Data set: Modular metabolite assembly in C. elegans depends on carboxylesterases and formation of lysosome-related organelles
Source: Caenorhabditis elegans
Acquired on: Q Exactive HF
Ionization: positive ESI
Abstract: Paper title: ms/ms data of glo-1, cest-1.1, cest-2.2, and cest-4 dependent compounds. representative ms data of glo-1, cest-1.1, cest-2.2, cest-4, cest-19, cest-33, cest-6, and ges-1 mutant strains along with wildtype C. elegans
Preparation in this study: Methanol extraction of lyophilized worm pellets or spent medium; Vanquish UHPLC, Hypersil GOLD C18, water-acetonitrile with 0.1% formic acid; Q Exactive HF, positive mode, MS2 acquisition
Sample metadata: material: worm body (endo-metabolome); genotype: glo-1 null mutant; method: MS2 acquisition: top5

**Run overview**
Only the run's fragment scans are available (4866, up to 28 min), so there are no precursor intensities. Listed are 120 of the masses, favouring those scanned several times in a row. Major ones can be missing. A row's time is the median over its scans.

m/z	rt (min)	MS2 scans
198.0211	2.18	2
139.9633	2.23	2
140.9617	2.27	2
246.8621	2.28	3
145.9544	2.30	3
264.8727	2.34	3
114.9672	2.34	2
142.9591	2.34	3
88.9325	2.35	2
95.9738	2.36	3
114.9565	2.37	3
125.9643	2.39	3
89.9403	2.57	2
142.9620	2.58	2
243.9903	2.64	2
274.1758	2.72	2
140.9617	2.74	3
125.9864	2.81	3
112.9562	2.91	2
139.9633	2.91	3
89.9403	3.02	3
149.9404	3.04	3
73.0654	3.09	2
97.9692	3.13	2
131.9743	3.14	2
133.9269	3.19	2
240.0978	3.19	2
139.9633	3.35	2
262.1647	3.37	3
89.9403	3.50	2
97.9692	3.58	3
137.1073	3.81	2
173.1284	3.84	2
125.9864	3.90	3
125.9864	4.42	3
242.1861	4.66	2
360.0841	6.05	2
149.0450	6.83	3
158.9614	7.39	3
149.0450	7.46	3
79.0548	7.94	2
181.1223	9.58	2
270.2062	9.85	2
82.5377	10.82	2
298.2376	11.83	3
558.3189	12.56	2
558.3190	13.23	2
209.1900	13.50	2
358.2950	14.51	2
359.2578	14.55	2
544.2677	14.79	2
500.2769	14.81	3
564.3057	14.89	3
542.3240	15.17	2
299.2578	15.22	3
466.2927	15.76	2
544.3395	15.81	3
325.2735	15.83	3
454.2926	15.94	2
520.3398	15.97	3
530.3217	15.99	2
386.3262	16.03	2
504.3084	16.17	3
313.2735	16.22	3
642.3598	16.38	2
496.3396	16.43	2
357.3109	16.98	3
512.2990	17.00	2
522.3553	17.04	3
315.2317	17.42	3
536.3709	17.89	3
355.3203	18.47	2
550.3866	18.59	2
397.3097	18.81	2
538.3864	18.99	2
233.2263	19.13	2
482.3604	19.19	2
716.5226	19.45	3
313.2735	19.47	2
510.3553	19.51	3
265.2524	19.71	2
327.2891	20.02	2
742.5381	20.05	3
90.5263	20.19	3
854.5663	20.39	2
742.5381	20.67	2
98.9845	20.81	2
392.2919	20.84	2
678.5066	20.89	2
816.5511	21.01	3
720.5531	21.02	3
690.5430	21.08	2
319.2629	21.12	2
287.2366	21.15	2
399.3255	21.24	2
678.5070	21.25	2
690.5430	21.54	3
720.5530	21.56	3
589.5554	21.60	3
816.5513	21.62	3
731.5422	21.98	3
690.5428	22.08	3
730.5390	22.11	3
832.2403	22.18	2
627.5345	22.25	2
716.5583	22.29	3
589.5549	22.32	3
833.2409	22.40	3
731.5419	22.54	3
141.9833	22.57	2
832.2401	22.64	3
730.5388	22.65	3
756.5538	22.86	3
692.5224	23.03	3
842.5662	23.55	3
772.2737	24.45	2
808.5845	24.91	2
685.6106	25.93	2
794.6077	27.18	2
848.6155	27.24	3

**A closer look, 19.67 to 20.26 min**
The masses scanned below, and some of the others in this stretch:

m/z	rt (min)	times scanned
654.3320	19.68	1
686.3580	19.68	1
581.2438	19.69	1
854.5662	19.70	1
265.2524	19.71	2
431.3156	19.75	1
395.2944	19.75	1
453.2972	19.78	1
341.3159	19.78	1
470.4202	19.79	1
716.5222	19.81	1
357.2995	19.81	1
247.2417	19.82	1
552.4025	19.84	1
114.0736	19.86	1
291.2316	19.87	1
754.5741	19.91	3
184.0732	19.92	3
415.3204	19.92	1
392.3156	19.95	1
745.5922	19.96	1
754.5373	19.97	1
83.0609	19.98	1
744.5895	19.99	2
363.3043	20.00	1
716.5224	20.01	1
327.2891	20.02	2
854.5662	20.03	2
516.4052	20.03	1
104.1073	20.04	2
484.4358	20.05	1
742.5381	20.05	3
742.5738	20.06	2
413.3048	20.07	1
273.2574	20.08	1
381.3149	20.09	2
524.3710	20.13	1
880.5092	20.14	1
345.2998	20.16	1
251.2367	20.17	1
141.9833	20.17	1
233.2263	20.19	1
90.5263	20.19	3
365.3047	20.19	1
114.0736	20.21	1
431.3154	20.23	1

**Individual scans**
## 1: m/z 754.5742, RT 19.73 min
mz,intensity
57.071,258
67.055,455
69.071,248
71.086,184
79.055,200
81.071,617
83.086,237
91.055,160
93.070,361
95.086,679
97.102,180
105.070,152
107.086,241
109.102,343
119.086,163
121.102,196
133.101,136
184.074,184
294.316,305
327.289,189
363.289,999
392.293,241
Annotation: Ion formula C43H81NO7P+; adduct and structure open. Class: Glycerophospholipids.
Fragment ions:
  57.071 = C4H9+
  67.055 = C5H7+
  69.071 = C5H9+
  71.086 = C5H11+
  79.055 = C6H7+
  81.071 = C6H9+
  83.086 = C6H11+
  91.055 = C7H7+
  93.070 = C7H9+
  95.086 = C7H11+
  97.102 = C7H13+
  105.070 = C8H9+
  107.086 = C8H11+
  109.102 = C8H13+
  119.086 = C9H11+
  121.102 = C9H13+
  133.101 = C10H13+
  184.074 = C5H15NO4P+
  294.316 = C20H40N+
  392.293 = C24H40O4+•

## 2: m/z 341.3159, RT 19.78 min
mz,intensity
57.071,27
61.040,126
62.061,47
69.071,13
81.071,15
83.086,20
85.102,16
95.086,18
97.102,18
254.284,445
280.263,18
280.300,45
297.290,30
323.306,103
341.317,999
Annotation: Likely formula C20H40N2O2 ([M+H]+, ion C20H41N2O2+).

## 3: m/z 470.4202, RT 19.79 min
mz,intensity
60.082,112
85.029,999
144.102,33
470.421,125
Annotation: Fragments are those of a acylcarnitine. Mass fits CAR 21:0, C28H55NO4, as [M+H]+.
Fragment ions:
  60.082 = C3H10N+
  85.029 = C4H5O2+
  470.421 = C28H56NO4+ precursor

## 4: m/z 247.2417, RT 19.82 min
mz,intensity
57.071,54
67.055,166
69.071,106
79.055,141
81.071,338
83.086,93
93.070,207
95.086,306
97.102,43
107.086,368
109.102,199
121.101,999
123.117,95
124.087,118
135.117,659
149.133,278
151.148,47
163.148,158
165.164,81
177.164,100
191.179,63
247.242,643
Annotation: Ion formula C18H31+; adduct and structure open.
Fragment ions:
  57.071 = C4H9+
  67.055 = C5H7+
  69.071 = C5H9+
  79.055 = C6H7+
  81.071 = C6H9+
  83.086 = C6H11+
  93.070 = C7H9+
  95.086 = C7H11+
  97.102 = C7H13+
  107.086 = C8H11+
  109.102 = C8H13+
  121.101 = C9H13+
  123.117 = C9H15+
  135.117 = C10H15+
  149.133 = C11H17+ (C7H14 lost)
  151.148 = C11H19+ (C7H12 lost)
  163.148 = C12H19+ (C6H12 lost)
  165.164 = C12H21+ (C6H10 lost)
  177.164 = C13H21+ (C5H10 lost)
  191.179 = C14H23+ (C4H8 lost)
  247.242 = C18H31+ precursor

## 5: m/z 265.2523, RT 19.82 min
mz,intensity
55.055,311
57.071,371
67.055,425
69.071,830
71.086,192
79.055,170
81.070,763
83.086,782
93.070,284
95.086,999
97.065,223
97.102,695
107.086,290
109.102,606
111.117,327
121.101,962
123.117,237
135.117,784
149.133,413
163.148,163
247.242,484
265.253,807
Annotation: Ion formula C18H33O+; adduct and structure open. Class: Fatty Acyls.
Fragment ions:
  55.055 = C4H7+
  57.071 = C4H9+
  67.055 = C5H7+
  69.071 = C5H9+
  71.086 = C5H11+
  79.055 = C6H7+
  81.070 = C6H9+
  83.086 = C6H11+
  93.070 = C7H9+
  95.086 = C7H11+
  97.065 = C6H9O+
  97.102 = C7H13+
  107.086 = C8H11+
  109.102 = C8H13+
  111.117 = C8H15+
  121.101 = C9H13+
  123.117 = C9H15+
  135.117 = C10H15+
  149.133 = C11H17+
  163.148 = C12H19+
  265.253 = C18H33O+ precursor

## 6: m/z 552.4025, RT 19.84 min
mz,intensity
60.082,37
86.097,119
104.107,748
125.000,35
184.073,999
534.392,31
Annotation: Fragments are those of a lysophosphatidylcholine. Mass fits LPC 20:0, C28H58NO7P, as [M+H]+. Branching and the place of the chain on the backbone are not determined.
Fragment ions:
  86.097 = C5H12N+
  104.107 = C5H14NO+
  184.073 = C5H15NO4P+

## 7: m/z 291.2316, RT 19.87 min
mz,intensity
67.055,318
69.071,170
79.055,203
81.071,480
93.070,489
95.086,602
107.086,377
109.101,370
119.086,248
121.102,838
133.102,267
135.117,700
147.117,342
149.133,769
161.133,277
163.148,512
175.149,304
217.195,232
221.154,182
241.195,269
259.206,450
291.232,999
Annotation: Ion formula C19H31O2+; adduct and structure open.
Fragment ions:
  67.055 = C5H7+
  69.071 = C5H9+
  79.055 = C6H7+
  81.071 = C6H9+
  93.070 = C7H9+
  95.086 = C7H11+
  107.086 = C8H11+
  109.101 = C8H13+
  119.086 = C9H11+
  121.102 = C9H13+
  133.102 = C10H13+
  135.117 = C10H15+
  147.117 = C11H15+
  149.133 = C11H17+
  161.133 = C12H17+
  163.148 = C12H19+
  175.149 = C13H19+
  217.195 = C16H25+ (C3H6O2 lost)
  221.154 = C14H21O2+ (C5H10 lost)
  241.195 = C18H25+
  259.206 = C18H27O+ (CH4O lost)
  291.232 = C19H31O2+ precursor

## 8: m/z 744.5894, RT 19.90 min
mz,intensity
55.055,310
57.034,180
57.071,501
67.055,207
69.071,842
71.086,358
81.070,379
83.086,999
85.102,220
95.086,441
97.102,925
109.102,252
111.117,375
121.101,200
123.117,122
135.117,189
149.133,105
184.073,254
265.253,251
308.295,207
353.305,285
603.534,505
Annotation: Likely formula C42H82NO7P ([M+H]+, ion C42H83NO7P+). Class: Glycerophospholipids.
Fragment ions:
  55.055 = C4H7+
  57.034 = C3H5O+
  57.071 = C4H9+
  67.055 = C5H7+
  69.071 = C5H9+
  71.086 = C5H11+
  81.070 = C6H9+
  83.086 = C6H11+
  85.102 = C6H13+
  95.086 = C7H11+
  97.102 = C7H13+
  109.102 = C8H13+
  111.117 = C8H15+
  121.101 = C9H13+
  123.117 = C9H15+
  135.117 = C10H15+
  149.133 = C11H17+
  184.073 = C5H15NO4P+
  265.253 = C18H33O+

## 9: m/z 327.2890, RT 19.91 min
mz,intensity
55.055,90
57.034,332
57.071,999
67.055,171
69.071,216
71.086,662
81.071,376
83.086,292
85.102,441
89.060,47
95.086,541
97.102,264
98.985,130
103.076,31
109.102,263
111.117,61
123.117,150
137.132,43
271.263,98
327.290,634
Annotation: Ion formula C20H39O3+; adduct and structure open. Class: Glycerolipids. Possibly formed in the source.
Fragment ions:
  55.055 = C4H7+
  57.034 = C3H5O+
  57.071 = C4H9+
  67.055 = C5H7+
  69.071 = C5H9+
  71.086 = C5H11+
  81.071 = C6H9+
  83.086 = C6H11+
  85.102 = C6H13+
  95.086 = C7H11+
  97.102 = C7H13+
  109.102 = C8H13+
  111.117 = C8H15+
  123.117 = C9H15+
  137.132 = C10H17+
  327.290 = C20H39O3+ precursor

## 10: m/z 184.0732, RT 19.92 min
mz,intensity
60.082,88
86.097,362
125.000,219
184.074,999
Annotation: Ion formula C5H15NO4P+; adduct and structure open. Possibly formed in the source.
Fragment ions:
  60.082 = C3H10N+
  86.097 = C5H12N+ (H3PO4 lost)
  125.000 = C2H6O4P+ (C3H9N lost)
  184.074 = C5H15NO4P+ precursor

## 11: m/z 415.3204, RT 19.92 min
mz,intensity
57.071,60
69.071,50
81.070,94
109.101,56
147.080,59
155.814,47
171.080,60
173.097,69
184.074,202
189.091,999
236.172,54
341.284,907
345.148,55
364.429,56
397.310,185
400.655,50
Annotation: Ion formula C27H43O3+; adduct and structure open. Class: Steroids and steroid derivatives.
Fragment ions:
  57.071 = C4H9+
  69.071 = C5H9+
  81.070 = C6H9+
  109.101 = C8H13+
  147.080 = C10H11O+
  171.080 = C12H11O+
  173.097 = C12H13O+
  189.091 = C12H13O2+
  341.284 = C24H37O+ (C3H6O2 lost)
Possible structures for C27H42O3 [M+H]+ (probability):
  0.25 CCCCCCC(C)(C)c1cc(OC)c(C2C=C(CO)C3CC2C3(C)C)c(OC)c1
  0.05 14alpha-Hydroxy-5beta-cholest-7-ene-3,6-dione, CC(C)CCCC(C)C1CCC2(O)C3=CC(=O)C4CC(=O)CCC4(C)C3CCC12C
  0.04 CC(C)CCCC(C)C1CCC2C3C(O)C(=O)C4=CC(=O)CCC4(C)C3CCC12C
  0.03 CC(C)CCCC(C)C1CCC2C3C4OCC5(CC=CCC5(O)C4=O)C3CCC12C
  0.63 none of these

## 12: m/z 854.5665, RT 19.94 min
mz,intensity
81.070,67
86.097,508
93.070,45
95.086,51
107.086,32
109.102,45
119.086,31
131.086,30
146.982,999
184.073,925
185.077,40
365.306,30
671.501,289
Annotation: Best ion formula, uncertain: C48H82NNaO8P+. This spectrum alone may not be enough to confirm it.
Fragment ions:
  81.070 = C6H9+
  86.097 = C5H12N+
  93.070 = C7H9+
  95.086 = C7H11+
  109.102 = C8H13+
  146.982 = C2H5NaO4P+
  671.501 = C36H73NaO7P+

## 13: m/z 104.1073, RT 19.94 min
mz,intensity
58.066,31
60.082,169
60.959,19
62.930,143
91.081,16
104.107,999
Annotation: C5H14NO, seen as [M]+; assigned to Choline, C[N+](C)(C)CCO. Class: Organonitrogen compounds.
Fragment ions:
  58.066 = C3H8N+ dimethyliminium
  60.082 = C3H10N+ protonated trimethylamine
  104.107 = C5H14NO+ precursor
Possible structures for C5H14NO [M]+ (probability):
  0.92 Choline, C[N+](C)(C)CCO
  0.08 none of these

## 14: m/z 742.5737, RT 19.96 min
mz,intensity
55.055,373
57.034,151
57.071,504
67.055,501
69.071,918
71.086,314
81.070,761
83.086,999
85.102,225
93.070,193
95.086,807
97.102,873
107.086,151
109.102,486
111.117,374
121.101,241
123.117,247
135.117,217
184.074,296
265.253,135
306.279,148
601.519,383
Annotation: Best ion formula, uncertain: C42H81NO7P+.
Fragment ions:
  55.055 = C4H7+
  57.034 = C3H5O+
  57.071 = C4H9+
  67.055 = C5H7+
  69.071 = C5H9+
  71.086 = C5H11+
  81.070 = C6H9+
  83.086 = C6H11+
  85.102 = C6H13+
  93.070 = C7H9+
  95.086 = C7H11+
  97.102 = C7H13+
  107.086 = C8H11+
  109.102 = C8H13+
  111.117 = C8H15+
  121.101 = C9H13+
  123.117 = C9H15+
  135.117 = C10H15+
  184.074 = C5H15NO4P+
  265.253 = C18H33O+

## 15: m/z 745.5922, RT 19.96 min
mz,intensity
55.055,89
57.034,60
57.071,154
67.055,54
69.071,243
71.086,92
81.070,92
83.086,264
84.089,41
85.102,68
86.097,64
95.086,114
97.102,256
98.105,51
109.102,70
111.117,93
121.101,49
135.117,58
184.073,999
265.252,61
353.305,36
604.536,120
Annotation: Best ion formula, uncertain: C42H83NO7P+.

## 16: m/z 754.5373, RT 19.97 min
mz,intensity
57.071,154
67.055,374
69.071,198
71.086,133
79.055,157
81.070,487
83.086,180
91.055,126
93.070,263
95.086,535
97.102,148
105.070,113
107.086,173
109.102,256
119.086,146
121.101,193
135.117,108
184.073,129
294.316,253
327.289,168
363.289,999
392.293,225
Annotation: Ion formula C42H77NO8P+; adduct and structure open. Class: Glycerophospholipids.
Fragment ions:
  57.071 = C4H9+
  67.055 = C5H7+
  69.071 = C5H9+
  71.086 = C5H11+
  79.055 = C6H7+
  81.070 = C6H9+
  83.086 = C6H11+
  91.055 = C7H7+
  93.070 = C7H9+
  95.086 = C7H11+
  97.102 = C7H13+
  105.070 = C8H9+
  107.086 = C8H11+
  109.102 = C8H13+
  119.086 = C9H11+
  121.101 = C9H13+
  135.117 = C10H15+
  184.073 = C5H15NO4P+
  392.293 = C20H43NO4P+

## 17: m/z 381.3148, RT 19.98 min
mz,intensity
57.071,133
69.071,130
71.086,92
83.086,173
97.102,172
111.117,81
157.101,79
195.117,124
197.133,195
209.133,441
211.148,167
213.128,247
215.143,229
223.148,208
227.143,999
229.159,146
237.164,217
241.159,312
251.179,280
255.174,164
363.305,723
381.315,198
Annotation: Ion formula C27H41O+; adduct and structure open.
Fragment ions:
  57.071 = C4H9+
  69.071 = C5H9+
  71.086 = C5H11+
  83.086 = C6H11+
  97.102 = C7H13+
  111.117 = C8H15+
  157.101 = C12H13+
  195.117 = C15H15+
  197.133 = C15H17+
  209.133 = C16H17+
  211.148 = C16H19+
  213.128 = C15H17O+
  215.143 = C15H19O+
  223.148 = C17H19+
  227.143 = C16H19O+
  229.159 = C16H21O+
  237.164 = C18H21+
  255.174 = C18H23O+
  381.315 = C27H41O+ precursor

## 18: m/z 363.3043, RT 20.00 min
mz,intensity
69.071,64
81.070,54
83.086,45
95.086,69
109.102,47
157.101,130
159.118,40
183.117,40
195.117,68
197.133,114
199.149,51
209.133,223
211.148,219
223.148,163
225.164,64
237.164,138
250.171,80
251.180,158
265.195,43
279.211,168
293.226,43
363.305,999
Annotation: Ion formula C27H39+; adduct and structure open.
Fragment ions:
  69.071 = C5H9+
  81.070 = C6H9+
  83.086 = C6H11+
  95.086 = C7H11+
  109.102 = C8H13+
  157.101 = C12H13+
  159.118 = C12H15+
  183.117 = C14H15+
  195.117 = C15H15+
  197.133 = C15H17+
  199.149 = C15H19+
  209.133 = C16H17+
  211.148 = C16H19+
  223.148 = C17H19+
  251.180 = C19H23+
  265.195 = C20H25+ (C7H14 lost)
  279.211 = C21H27+ (C6H12 lost)
  363.305 = C27H39+ precursor

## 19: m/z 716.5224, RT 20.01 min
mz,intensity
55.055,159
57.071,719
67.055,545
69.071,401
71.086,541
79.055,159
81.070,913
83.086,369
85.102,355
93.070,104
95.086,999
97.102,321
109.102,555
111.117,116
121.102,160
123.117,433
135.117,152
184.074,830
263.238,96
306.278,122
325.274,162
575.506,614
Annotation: Ion formula C39H75NO8P+; adduct and structure open. Class: Glycerophospholipids.
Fragment ions:
  55.055 = C4H7+
  57.071 = C4H9+
  67.055 = C5H7+
  69.071 = C5H9+
  71.086 = C5H11+
  79.055 = C6H7+
  81.070 = C6H9+
  83.086 = C6H11+
  85.102 = C6H13+
  93.070 = C7H9+
  95.086 = C7H11+
  97.102 = C7H13+
  109.102 = C8H13+
  111.117 = C8H15+
  121.102 = C9H13+
  123.117 = C9H15+
  135.117 = C10H15+
  184.074 = C5H15NO4P+
  263.238 = C18H31O+
  575.506 = C37H67O4+

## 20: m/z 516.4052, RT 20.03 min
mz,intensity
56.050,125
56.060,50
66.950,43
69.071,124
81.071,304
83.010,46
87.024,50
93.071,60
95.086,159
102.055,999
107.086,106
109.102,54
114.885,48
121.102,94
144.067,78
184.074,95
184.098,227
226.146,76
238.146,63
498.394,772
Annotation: Ion formula C32H54NO4+; adduct and structure open.
Fragment ions:
  56.050 = C3H6N+
  69.071 = C5H9+
  81.071 = C6H9+
  93.071 = C7H9+
  95.086 = C7H11+
  102.055 = C4H8NO2+
  107.086 = C8H11+
  109.102 = C8H13+
  121.102 = C9H13+
  144.067 = C6H10NO3+
  184.098 = C9H14NO3+

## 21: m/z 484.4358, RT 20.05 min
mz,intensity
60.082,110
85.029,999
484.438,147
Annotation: acylcarnitine; CAR 22:0; C29H57NO4; [M+H]+. Branching and the place of the chain on the backbone are not determined.
Fragment ions:
  60.082 = C3H10N+
  85.029 = C4H5O2+
  484.438 = C29H58NO4+ precursor

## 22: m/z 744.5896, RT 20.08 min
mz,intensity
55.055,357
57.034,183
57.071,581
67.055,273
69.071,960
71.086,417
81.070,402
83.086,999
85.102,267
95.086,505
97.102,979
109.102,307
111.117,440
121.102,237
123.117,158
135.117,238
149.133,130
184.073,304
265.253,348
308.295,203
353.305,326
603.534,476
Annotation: Likely formula C42H82NO7P ([M+H]+, ion C42H83NO7P+). Class: Glycerophospholipids.
Fragment ions:
  55.055 = C4H7+
  57.034 = C3H5O+
  57.071 = C4H9+
  67.055 = C5H7+
  69.071 = C5H9+
  71.086 = C5H11+
  81.070 = C6H9+
  83.086 = C6H11+
  85.102 = C6H13+
  95.086 = C7H11+
  97.102 = C7H13+
  109.102 = C8H13+
  111.117 = C8H15+
  121.102 = C9H13+
  123.117 = C9H15+
  135.117 = C10H15+
  149.133 = C11H17+
  184.073 = C5H15NO4P+
  308.295 = C20H38NO+

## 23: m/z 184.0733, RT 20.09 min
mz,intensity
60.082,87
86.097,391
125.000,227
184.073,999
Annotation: Ion formula C5H15NO4P+; adduct and structure open. Possibly formed in the source.
Fragment ions:
  60.082 = C3H10N+
  86.097 = C5H12N+ (H3PO4 lost)
  125.000 = C2H6O4P+ (C3H9N lost)
  184.073 = C5H15NO4P+ precursor

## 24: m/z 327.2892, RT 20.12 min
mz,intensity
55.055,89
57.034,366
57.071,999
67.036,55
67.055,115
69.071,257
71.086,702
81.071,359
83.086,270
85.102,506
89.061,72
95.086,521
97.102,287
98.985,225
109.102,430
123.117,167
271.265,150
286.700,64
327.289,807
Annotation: Lipid MG 17:0 (C20H40O4, [M+H-H2O]+); chains and positions are not fixed.
Fragment ions:
  55.055 = C4H7+
  57.034 = C3H5O+
  57.071 = C4H9+
  67.055 = C5H7+
  69.071 = C5H9+
  71.086 = C5H11+
  81.071 = C6H9+
  83.086 = C6H11+
  85.102 = C6H13+
  95.086 = C7H11+
  97.102 = C7H13+
  109.102 = C8H13+
  123.117 = C9H15+
  271.265 = C17H35O2+ (C3H4O lost)
  327.289 = C20H39O3+ precursor

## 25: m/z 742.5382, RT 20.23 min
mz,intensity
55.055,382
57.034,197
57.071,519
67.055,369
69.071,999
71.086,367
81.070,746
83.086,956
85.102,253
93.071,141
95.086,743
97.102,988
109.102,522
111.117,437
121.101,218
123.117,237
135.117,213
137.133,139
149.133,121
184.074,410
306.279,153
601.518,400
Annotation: Ion formula C41H77NO8P+; adduct and structure open. Class: Glycerophospholipids.
Fragment ions:
  55.055 = C4H7+
  57.034 = C3H5O+
  57.071 = C4H9+
  67.055 = C5H7+
  69.071 = C5H9+
  71.086 = C5H11+
  81.070 = C6H9+
  83.086 = C6H11+
  85.102 = C6H13+
  93.071 = C7H9+
  95.086 = C7H11+
  97.102 = C7H13+
  109.102 = C8H13+
  111.117 = C8H15+
  121.101 = C9H13+
  123.117 = C9H15+
  135.117 = C10H15+
  137.133 = C10H17+
  149.133 = C11H17+
  184.074 = C5H15NO4P+

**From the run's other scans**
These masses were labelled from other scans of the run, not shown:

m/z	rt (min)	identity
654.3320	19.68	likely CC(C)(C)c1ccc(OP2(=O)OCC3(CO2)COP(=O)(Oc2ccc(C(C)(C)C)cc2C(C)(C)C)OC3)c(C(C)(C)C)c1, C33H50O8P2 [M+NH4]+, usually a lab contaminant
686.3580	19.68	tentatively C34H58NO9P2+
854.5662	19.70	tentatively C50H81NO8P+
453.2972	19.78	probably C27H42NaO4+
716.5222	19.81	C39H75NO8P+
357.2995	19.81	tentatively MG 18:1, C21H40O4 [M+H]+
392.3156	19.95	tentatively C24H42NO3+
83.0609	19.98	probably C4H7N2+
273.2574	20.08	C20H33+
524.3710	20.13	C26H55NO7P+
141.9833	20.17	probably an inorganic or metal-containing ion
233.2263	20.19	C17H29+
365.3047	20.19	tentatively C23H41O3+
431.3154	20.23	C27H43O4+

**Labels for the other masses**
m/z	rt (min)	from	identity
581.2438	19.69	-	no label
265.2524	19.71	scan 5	C18H33O+
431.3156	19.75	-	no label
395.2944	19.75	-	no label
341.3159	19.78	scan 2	probably C20H40N2O2 [M+H]+
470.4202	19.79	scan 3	CAR 21:0, C28H55NO4 [M+H]+
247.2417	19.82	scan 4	C18H31+
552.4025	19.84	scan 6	LPC 20:0, C28H58NO7P [M+H]+
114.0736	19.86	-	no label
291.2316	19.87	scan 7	C19H31O2+
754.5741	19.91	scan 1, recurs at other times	C43H81NO7P+ (perhaps background, or a peak's tail)
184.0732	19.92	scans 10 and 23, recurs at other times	C5H15NO4P+ (perhaps background, or a peak's tail)
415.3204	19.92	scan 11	C27H43O3+
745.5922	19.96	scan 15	perhaps an isotope peak of C42H83NO7P+
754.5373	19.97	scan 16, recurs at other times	C42H77NO8P+ (perhaps background, or a peak's tail)
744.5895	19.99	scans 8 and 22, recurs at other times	probably C42H82NO7P [M+H]+ (perhaps background, or a peak's tail)
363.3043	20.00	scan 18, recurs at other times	C27H39+ (perhaps background, or a peak's tail)
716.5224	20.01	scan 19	C39H75NO8P+
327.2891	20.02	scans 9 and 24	MG 17:0, C20H40O4 [M+H-H2O]+
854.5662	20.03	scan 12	tentatively C48H82NNaO8P+
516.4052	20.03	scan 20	C32H54NO4+
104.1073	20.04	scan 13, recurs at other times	Choline, C5H14NO [M]+ (perhaps background, or a peak's tail)
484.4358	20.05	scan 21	CAR 22:0, C29H57NO4 [M+H]+
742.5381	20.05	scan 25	C41H77NO8P+
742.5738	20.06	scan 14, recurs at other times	tentatively C42H81NO7P+ (perhaps background, or a peak's tail)
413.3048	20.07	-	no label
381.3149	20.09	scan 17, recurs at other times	C27H41O+ (perhaps background, or a peak's tail)
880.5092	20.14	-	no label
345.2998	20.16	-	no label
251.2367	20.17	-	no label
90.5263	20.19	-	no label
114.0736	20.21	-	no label